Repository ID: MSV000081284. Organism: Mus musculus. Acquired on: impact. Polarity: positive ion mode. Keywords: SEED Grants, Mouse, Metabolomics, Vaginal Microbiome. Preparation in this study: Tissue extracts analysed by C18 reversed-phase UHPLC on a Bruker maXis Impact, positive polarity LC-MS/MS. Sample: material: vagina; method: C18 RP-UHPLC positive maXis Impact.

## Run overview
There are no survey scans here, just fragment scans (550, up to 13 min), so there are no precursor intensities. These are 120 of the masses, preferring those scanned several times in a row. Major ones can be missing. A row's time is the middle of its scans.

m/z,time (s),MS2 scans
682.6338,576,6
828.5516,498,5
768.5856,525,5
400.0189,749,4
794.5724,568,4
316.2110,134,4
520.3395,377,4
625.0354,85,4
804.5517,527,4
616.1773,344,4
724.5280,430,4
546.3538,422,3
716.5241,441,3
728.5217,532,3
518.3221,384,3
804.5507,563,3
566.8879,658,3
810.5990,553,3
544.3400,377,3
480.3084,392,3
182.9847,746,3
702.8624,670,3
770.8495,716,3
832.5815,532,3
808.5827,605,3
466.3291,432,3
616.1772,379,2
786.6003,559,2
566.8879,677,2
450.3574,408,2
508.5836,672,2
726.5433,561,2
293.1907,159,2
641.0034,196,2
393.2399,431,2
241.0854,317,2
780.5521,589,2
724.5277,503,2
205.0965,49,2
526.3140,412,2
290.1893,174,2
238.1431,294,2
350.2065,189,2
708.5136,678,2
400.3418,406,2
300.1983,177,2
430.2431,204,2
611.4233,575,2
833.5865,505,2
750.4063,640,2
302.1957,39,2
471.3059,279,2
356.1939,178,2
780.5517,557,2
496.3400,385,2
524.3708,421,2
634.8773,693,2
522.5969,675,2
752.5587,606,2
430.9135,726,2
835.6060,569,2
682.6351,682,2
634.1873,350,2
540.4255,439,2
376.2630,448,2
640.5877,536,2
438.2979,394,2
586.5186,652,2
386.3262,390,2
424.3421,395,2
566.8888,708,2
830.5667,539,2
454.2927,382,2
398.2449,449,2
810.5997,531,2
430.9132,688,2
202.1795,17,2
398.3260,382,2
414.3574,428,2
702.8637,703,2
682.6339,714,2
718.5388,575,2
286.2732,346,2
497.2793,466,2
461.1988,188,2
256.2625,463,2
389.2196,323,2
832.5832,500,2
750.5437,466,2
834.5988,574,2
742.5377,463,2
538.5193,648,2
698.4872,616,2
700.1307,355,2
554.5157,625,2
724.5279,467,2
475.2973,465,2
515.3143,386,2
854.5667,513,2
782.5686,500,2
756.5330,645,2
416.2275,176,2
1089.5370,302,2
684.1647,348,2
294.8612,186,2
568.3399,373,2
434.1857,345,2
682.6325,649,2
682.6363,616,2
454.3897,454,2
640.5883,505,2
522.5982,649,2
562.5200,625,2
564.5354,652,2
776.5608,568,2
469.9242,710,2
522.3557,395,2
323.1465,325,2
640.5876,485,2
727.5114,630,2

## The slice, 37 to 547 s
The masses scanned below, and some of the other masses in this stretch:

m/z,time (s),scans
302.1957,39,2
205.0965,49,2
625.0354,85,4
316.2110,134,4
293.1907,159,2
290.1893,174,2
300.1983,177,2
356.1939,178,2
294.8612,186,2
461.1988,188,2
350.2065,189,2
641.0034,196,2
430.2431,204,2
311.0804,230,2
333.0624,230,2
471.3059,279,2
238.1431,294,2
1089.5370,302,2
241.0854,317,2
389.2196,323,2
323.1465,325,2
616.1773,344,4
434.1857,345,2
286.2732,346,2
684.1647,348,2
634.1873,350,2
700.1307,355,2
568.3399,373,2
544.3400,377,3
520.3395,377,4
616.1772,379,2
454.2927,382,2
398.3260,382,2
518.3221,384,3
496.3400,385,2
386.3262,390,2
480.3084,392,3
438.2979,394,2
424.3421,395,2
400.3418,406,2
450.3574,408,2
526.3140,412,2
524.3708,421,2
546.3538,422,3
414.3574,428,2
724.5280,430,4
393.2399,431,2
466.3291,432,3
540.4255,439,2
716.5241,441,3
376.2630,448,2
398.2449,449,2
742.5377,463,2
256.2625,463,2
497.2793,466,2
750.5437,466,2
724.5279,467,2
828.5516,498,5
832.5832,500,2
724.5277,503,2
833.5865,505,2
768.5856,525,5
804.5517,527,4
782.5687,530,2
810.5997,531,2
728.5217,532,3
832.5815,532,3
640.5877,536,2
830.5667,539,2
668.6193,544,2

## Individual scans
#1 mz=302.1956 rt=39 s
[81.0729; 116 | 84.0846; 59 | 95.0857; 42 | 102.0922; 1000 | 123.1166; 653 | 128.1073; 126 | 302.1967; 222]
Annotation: Likely formula C15H27NO5 ([M+H]+, ion C15H28NO5+). A better scan would help confirm this.
Peaks: 95.0857: C7H11+ | 102.0922: C5H12NO+ | 123.1166: C9H15+ | 128.1073: C7H14NO+ | 302.1967: precursor

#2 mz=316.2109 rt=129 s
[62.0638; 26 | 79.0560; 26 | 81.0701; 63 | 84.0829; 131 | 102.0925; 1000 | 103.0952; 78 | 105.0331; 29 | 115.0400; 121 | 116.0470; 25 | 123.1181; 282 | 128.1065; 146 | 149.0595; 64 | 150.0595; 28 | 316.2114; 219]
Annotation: Ion formula C16H30NO5+; adduct and structure open. A better scan would help confirm this.

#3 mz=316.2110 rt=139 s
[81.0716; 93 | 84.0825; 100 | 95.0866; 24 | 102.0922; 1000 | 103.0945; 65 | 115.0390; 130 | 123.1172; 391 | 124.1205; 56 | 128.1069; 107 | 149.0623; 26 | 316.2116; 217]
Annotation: Likely formula C16H29NO5 ([M+H]+, ion C16H30NO5+). A better scan would help confirm this.
Ranked candidates for C16H29NO5 [M+H]+: COC(=O)CCC(=O)OCCN1C(C)(C)CC(O)CC1(C)C, p=0.15 | COC(=O)CCC(=O)OC1CC(C)(C)N(CCO)C(C)(C)C1 (in silico), p=0.04 | something else, p=0.81
Peaks: 102.0922: C5H12NO+ | 115.0390: C5H7O3+ | 123.1172: C9H15+ | 128.1069: C7H14NO+ | 316.2116: precursor

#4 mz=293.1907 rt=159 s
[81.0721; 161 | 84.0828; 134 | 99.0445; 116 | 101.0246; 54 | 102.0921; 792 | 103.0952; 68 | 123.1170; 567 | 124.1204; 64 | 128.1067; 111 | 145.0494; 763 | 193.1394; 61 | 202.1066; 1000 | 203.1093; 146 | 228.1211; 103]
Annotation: Small ions: 123.1170 C9H15+, 102.0921 C5H12NO+. No confident formula. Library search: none.

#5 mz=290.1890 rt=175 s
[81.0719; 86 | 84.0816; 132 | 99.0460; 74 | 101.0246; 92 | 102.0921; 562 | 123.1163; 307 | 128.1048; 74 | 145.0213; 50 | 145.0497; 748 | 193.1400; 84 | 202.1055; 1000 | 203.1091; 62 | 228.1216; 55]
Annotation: Small ions: 123.1163 C9H15+, 102.0921 C5H12NO+, 84.0816 C5H10N+. No confident formula. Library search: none.

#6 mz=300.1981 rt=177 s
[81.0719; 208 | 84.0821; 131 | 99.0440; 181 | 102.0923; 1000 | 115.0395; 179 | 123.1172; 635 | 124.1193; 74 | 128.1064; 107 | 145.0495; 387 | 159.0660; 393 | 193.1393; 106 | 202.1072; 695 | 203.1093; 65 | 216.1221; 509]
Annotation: Probably not a sample metabolite as such: magnesium adduct ion, MgC12H31NO4Na+.

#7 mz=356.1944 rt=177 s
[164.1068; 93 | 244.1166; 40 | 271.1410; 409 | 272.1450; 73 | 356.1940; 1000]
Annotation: Likely formula C18H27N3O3 ([M+Na]+, ion C18H27N3NaO3+). Another ion of the same compound would help confirm this.
Peaks: 164.1068: C10H14NO+ | 271.1410: C14H20N2NaO2+ | 356.1940: precursor

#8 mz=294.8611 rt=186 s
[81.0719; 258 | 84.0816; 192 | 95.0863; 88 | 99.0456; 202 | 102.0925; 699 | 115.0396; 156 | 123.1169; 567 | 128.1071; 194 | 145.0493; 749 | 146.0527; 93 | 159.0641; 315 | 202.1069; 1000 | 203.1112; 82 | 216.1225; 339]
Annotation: Small ions: 84.0816 C5H10N+. No confident formula. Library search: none.

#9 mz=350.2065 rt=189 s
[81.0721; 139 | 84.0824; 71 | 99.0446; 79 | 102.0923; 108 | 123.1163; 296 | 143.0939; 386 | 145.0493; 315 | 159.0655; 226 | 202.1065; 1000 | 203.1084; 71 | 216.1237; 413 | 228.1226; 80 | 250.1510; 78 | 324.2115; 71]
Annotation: Likely formula C18H27N3O4 ([M+H]+, ion C18H28N3O4+). A better scan would help confirm this.
Ranked candidates for C18H27N3O4 [M+H]+: Leu-Ala-Phe, CC(C)CC(N)C(=O)NC(C)C(=O)NC(Cc1ccccc1)C(=O)O, p=0.06 | Phe-Ala-Ile, CCC(C)C(NC(=O)C(C)NC(=O)C(N)Cc1ccccc1)C(=O)O, p=0.06 | Phe-Ile-Ala, CCC(C)C(NC(=O)C(N)Cc1ccccc1)C(=O)NC(C)C(=O)O, p=0.04 | Ala-Phe-Leu, CC(C)CC(NC(=O)C(Cc1ccccc1)NC(=O)C(C)N)C(=O)O, p=0.04 | Phe-Leu-Ala, CC(C)CC(NC(=O)C(N)Cc1ccccc1)C(=O)NC(C)C(=O)O, p=0.04 | something else, p=0.76
Peaks: 99.0446: C5H7O2+ | 102.0923: C5H12NO+ | 123.1163: C9H15+ | 145.0493: C6H9O4+ | 159.0655: C7H11O4+ | 202.1065: C9H16NO4+ | 216.1237: C10H18NO4+ | 228.1226: C11H18NO4+

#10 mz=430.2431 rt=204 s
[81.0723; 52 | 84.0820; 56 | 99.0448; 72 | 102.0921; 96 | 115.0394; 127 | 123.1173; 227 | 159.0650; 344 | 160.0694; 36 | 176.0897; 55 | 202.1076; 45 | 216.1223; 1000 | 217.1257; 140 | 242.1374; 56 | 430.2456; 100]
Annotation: Likely COC(=O)CCC(=O)OCCN1C(C)(C)CC(OC(=O)CCC(=O)OC)CC1(C)C (C21H35NO8, [M+H]+). Class: Carboxylic acids and derivatives.
Ranked candidates for C21H35NO8 [M+H]+: COC(=O)CCC(=O)OCCN1C(C)(C)CC(OC(=O)CCC(=O)OC)CC1(C)C, p=0.78 | something else, p=0.22
Peaks: 99.0448: C5H7O2+ | 102.0921: C5H12NO+ | 115.0394: C5H7O3+ from *C(=O)CCC(=O)OC | 123.1173: C9H15+ | 159.0650: C7H11O4+ from *CCOC(=O)CCC(=O)OC | 202.1076: C9H16NO4+ | 216.1223: C10H18NO4+ | 242.1374: C12H20NO4+ | 430.2456: precursor

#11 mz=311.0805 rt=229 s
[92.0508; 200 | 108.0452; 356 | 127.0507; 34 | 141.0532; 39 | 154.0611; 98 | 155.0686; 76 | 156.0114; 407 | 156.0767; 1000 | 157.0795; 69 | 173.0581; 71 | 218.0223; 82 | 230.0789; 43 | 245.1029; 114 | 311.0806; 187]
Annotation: Likely Sulfadimethoxine, COc1cc(NS(=O)(=O)c2ccc(N)cc2)nc(OC)n1 (C12H14N4O4S, [M+H]+). Class: Benzene and substituted derivatives.
Ranked candidates for C12H14N4O4S [M+H]+: Sulfadimethoxine, COc1cc(NS(=O)(=O)c2ccc(N)cc2)nc(OC)n1, p=0.79 | sulphamoprine, COc1cc(OC)nc(NS(=O)(=O)c2ccc(N)cc2)n1, p=0.09 | Sulfadoxine, COc1ncnc(NS(=O)(=O)c2ccc(N)cc2)c1OC, p=0.05 | something else, p=0.07
Peaks: 108.0452: C6H6NO+ | 154.0611: C6H8N3O2+ from *Nc1cc(OC)nc(OC)n1 | 156.0114: C6H6NO2S+ from *S(=O)(=O)c1ccc(N)cc1 | 156.0767: C6H10N3O2+ from *Nc1cc(OC)nc(OC)n1 | 218.0223: C6H8N3O4S+ from *S(=O)(=O)Nc1cc(OC)nc(OC)n1 | 245.1029: C12H13N4O2+ | 311.0806: precursor

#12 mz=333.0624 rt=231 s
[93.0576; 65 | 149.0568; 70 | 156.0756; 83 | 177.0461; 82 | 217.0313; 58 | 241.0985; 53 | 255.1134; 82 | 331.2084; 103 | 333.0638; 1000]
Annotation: Appears at about the same time as scan 11, and together they fit one molecule, C12H14N4O4S, as [M+H]+ there and [M+Na]+ here. So this ion is probably C12H14N4NaO4S+.

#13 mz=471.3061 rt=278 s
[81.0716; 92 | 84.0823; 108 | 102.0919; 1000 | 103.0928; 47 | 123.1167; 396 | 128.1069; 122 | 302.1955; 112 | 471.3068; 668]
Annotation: Likely formula C24H42N2O7 ([M+H]+, ion C24H43N2O7+).
Peaks: 102.0919: C5H12NO+ | 123.1167: C9H15+ | 128.1069: C7H14NO+ | 302.1955: C15H28NO5+ | 471.3068: precursor

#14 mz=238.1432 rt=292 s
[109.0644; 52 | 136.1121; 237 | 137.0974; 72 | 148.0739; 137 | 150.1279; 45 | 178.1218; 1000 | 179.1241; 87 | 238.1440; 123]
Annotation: Likely formula C13H19NO3 ([M+H]+, ion C13H20NO3+).
Peaks: 109.0644: C7H9O+ | 136.1121: C9H14N+ | 150.1279: C10H16N+ | 178.1218: C11H16NO+ | 238.1440: precursor

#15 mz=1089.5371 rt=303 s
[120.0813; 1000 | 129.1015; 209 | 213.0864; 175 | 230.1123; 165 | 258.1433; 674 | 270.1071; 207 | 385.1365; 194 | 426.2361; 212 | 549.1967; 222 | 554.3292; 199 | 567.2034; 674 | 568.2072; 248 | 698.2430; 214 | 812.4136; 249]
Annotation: Small ions: 120.0813 C8H10N+. No confident formula. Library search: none.

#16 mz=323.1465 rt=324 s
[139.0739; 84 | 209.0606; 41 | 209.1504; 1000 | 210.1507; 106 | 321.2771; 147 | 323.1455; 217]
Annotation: Ion formula C15H24NaO6+; adduct and structure open. A better scan would help confirm this.
Peaks: 139.0739: C6H12NaO2+ | 209.1504: C11H22NaO2+ | 323.1455: precursor

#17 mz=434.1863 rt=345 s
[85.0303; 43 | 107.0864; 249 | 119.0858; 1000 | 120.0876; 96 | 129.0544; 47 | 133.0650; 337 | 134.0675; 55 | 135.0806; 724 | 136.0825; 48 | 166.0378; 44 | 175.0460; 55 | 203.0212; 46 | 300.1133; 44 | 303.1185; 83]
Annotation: Small ions: 135.0806 C9H11O+, 119.0858 C9H11+. No confident formula. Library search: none.

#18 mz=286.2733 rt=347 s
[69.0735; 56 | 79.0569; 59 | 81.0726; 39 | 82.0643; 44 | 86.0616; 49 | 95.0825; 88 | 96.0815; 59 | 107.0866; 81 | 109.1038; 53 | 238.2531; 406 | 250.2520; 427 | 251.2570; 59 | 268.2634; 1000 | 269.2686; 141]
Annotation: Likely formula C17H35NO2 ([M+H]+, ion C17H36NO2+). Class: Organooxygen compounds.
Peaks: 82.0643: C5H8N+ | 96.0815: C6H10N+ | 238.2531: C16H32N+ | 250.2520: C17H32N+ | 268.2634: C17H34NO+

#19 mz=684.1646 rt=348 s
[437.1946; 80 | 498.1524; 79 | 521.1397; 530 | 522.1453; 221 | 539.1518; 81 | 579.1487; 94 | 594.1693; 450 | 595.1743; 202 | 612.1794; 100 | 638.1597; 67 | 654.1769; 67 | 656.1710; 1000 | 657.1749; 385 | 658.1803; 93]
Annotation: Neutral losses: CO to 656.1710. Tentative formulas, best first: C24H35N3O18P+, score 0.12. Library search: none.

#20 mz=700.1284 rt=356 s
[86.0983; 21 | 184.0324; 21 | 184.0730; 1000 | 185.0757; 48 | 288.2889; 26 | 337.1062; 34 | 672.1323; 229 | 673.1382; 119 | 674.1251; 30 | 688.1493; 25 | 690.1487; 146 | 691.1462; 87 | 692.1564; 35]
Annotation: Neutral losses: CO to 672.1323. Tentative formulas, best first: C24H28F2N3O19+, score 0.99. Top candidate: [M+H]+ of C24H27F2N3O19. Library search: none.

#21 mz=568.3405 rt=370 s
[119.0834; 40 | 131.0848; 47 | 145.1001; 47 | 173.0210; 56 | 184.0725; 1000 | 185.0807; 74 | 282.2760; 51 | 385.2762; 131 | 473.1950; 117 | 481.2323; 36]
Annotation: Likely formula C30H50NO7P ([M+H]+, ion C30H51NO7P+). Class: Glycerophospholipids.
Peaks: 131.0848: C10H11+ | 173.0210: C3H10O6P+ | 185.0807: C9H13O4+ | 385.2762: C28H35N+•

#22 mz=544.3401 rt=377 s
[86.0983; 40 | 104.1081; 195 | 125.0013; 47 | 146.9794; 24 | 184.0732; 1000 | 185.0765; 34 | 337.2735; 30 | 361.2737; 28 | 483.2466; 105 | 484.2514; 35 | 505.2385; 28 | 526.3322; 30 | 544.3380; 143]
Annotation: Probably LPC 20:4, C28H50NO7P, as [M+H]+. A better scan would help confirm this.

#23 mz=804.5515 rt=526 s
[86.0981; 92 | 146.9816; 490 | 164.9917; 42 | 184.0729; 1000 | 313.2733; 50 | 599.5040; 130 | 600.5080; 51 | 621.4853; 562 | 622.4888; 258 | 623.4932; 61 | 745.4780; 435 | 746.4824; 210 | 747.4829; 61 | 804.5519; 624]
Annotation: Ion formula C44H80NNaO8P+; adduct and structure open. Class: Glycerophospholipids.
Peaks: 146.9816: C2H5NaO4P+ | 164.9917: C2H7NaO5P+ | 313.2733: C19H37O3+ | 745.4780: C41H71NaO8P+ | 804.5519: precursor

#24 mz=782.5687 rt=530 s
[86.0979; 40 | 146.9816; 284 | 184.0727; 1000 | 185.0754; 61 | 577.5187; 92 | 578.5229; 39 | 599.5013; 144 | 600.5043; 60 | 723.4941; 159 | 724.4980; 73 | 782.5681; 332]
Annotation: Ion formula C42H82NNaO8P+; adduct and structure open.
Peaks: 146.9816: C2H5NaO4P+ | 723.4941: C39H73NaO8P+ | 782.5681: precursor

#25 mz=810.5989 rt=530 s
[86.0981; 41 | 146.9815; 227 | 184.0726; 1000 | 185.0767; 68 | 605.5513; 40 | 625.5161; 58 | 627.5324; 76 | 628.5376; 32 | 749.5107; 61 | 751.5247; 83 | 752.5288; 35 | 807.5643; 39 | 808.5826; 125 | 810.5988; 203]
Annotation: Ion formula C44H86NNaO8P+; adduct and structure open. Class: Glycerophospholipids.
Peaks: 146.9815: C2H5NaO4P+ | 605.5513: C39H73O4+ | 751.5247: C41H77NaO8P+ | 810.5988: precursor

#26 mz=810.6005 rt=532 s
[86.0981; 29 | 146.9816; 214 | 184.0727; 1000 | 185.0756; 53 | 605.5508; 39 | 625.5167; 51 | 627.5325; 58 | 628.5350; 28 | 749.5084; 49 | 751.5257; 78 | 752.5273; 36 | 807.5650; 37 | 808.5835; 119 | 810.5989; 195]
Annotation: Ion formula C44H86NNaO8P+; adduct and structure open. Class: Glycerophospholipids.
Peaks: 146.9816: C2H5NaO4P+ | 751.5257: C41H77NaO8P+ | 810.5989: precursor

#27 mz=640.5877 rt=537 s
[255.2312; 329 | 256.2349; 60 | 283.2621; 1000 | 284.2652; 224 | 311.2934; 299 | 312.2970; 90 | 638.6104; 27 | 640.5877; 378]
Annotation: Best ion formula, uncertain: C39H78NO5+.
Peaks: 255.2312: C16H31O2+ | 283.2621: C18H35O2+ | 311.2934: C20H39O2+ | 640.5877: precursor

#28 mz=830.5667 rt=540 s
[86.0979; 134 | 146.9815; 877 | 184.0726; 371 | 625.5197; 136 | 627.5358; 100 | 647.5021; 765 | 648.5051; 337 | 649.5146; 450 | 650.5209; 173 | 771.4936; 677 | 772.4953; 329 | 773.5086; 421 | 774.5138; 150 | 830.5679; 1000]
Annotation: [M+Na]+ of PC 38:5, C46H82NO8P.
Peaks: 146.9815: C2H5NaO4P+ | 627.5358: C41H71O4+ | 771.4936: C43H73NaO8P+ | 773.5086: C43H75NaO8P+ | 830.5679: precursor

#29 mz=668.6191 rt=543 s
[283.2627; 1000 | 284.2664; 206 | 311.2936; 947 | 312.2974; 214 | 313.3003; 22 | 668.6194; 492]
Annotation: Best ion formula, uncertain: C41H82NO5+.
Peaks: 283.2627: C18H35O2+ | 311.2936: C20H39O2+ | 668.6194: precursor

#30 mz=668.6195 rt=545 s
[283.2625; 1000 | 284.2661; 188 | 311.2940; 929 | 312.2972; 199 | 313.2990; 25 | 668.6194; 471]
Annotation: Best ion formula, uncertain: C41H82NO5+.
Peaks: 283.2625: C18H35O2+ | 311.2940: C20H39O2+ | 668.6194: precursor

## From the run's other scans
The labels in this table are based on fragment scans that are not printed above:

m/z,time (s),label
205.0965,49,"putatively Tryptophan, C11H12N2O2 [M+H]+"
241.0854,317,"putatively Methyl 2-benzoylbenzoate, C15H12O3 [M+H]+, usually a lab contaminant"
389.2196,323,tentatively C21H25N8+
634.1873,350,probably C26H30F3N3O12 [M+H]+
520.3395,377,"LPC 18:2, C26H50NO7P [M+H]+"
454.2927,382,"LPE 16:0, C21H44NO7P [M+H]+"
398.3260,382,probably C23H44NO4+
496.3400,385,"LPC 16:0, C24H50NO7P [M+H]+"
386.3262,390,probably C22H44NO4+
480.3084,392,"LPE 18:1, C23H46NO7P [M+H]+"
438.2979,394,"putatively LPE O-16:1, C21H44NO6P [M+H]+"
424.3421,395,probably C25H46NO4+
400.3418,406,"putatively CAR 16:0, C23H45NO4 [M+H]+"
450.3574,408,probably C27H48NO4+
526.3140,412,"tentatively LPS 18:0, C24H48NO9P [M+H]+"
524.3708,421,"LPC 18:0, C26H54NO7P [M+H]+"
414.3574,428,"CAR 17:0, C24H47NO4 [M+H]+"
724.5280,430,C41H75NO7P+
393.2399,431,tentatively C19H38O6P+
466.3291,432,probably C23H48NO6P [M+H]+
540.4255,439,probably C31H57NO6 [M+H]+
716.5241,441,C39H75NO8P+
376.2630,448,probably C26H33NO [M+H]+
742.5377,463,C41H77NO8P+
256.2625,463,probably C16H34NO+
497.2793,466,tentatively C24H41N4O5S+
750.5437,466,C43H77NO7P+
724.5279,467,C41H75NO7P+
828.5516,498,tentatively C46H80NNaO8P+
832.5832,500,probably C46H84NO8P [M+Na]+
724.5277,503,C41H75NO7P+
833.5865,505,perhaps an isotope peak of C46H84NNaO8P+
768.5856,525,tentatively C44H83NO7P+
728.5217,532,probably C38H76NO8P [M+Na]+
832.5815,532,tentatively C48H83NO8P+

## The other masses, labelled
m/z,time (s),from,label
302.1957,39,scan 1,probably C15H27NO5 [M+H]+
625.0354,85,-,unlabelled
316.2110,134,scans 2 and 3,probably C16H29NO5 [M+H]+
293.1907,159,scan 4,unlabelled
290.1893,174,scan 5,unlabelled
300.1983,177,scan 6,probably a magnesium adduct ion
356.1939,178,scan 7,probably C18H27N3O3 [M+Na]+
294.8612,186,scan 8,unlabelled
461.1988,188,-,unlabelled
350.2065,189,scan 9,probably C18H27N3O4 [M+H]+
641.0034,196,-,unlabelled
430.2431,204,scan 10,"likely COC(=O)CCC(=O)OCCN1C(C)(C)CC(OC(=O)CCC(=O)OC)CC1(C)C, C21H35NO8 [M+H]+, usually a lab contaminant"
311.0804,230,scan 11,"likely Sulfadimethoxine, C12H14N4O4S [M+H]+, often an added standard"
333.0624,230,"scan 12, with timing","probably [M+Na]+ of the molecule that gives 311.0804 (likely Sulfadimethoxine), often an added standard"
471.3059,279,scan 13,probably C24H42N2O7 [M+H]+
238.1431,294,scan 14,probably C13H19NO3 [M+H]+
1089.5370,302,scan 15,unlabelled
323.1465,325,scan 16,probably C15H24NaO6+
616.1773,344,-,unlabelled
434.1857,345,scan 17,unlabelled
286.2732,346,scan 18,probably C17H35NO2 [M+H]+
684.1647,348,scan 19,unlabelled
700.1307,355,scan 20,unlabelled
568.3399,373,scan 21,probably C30H50NO7P [M+H]+
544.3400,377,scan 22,"likely LPC 20:4, C28H50NO7P [M+H]+"
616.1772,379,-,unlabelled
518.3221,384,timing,probably [M+Na]+ of the molecule that gives 496.3400 (LPC 16:0)
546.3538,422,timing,probably [M+Na]+ of the molecule that gives 524.3708 (LPC 18:0)
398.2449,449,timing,probably [M+Na]+ of the molecule that gives 376.2630 (C26H33NO)
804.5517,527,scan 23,C44H80NNaO8P+
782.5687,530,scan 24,C42H82NNaO8P+
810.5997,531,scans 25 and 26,C44H86NNaO8P+
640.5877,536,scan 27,tentatively C39H78NO5+
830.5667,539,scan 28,"PC 38:5, C46H82NO8P [M+Na]+"
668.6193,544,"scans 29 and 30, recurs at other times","tentatively C41H82NO5+ (perhaps background, or a peak's tail)"

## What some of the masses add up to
- At 230 s, 2 masses probably come from one molecule, likely Sulfadimethoxine (C12H14N4O4S), often an added standard: 311.0804 [M+H]+ and 333.0624 [M+Na]+.
- At 385 s, 2 masses probably come from one molecule, LPC 16:0 (C24H50NO7P): 496.3400 [M+H]+ and 518.3221 [M+Na]+.
- At 421 s, 2 masses probably come from one molecule, LPC 18:0 (C26H54NO7P): 524.3708 [M+H]+ and 546.3538 [M+Na]+.
- At 448 s, 2 masses probably come from one molecule, C26H33NO: 376.2630 [M+H]+ and 398.2449 [M+Na]+.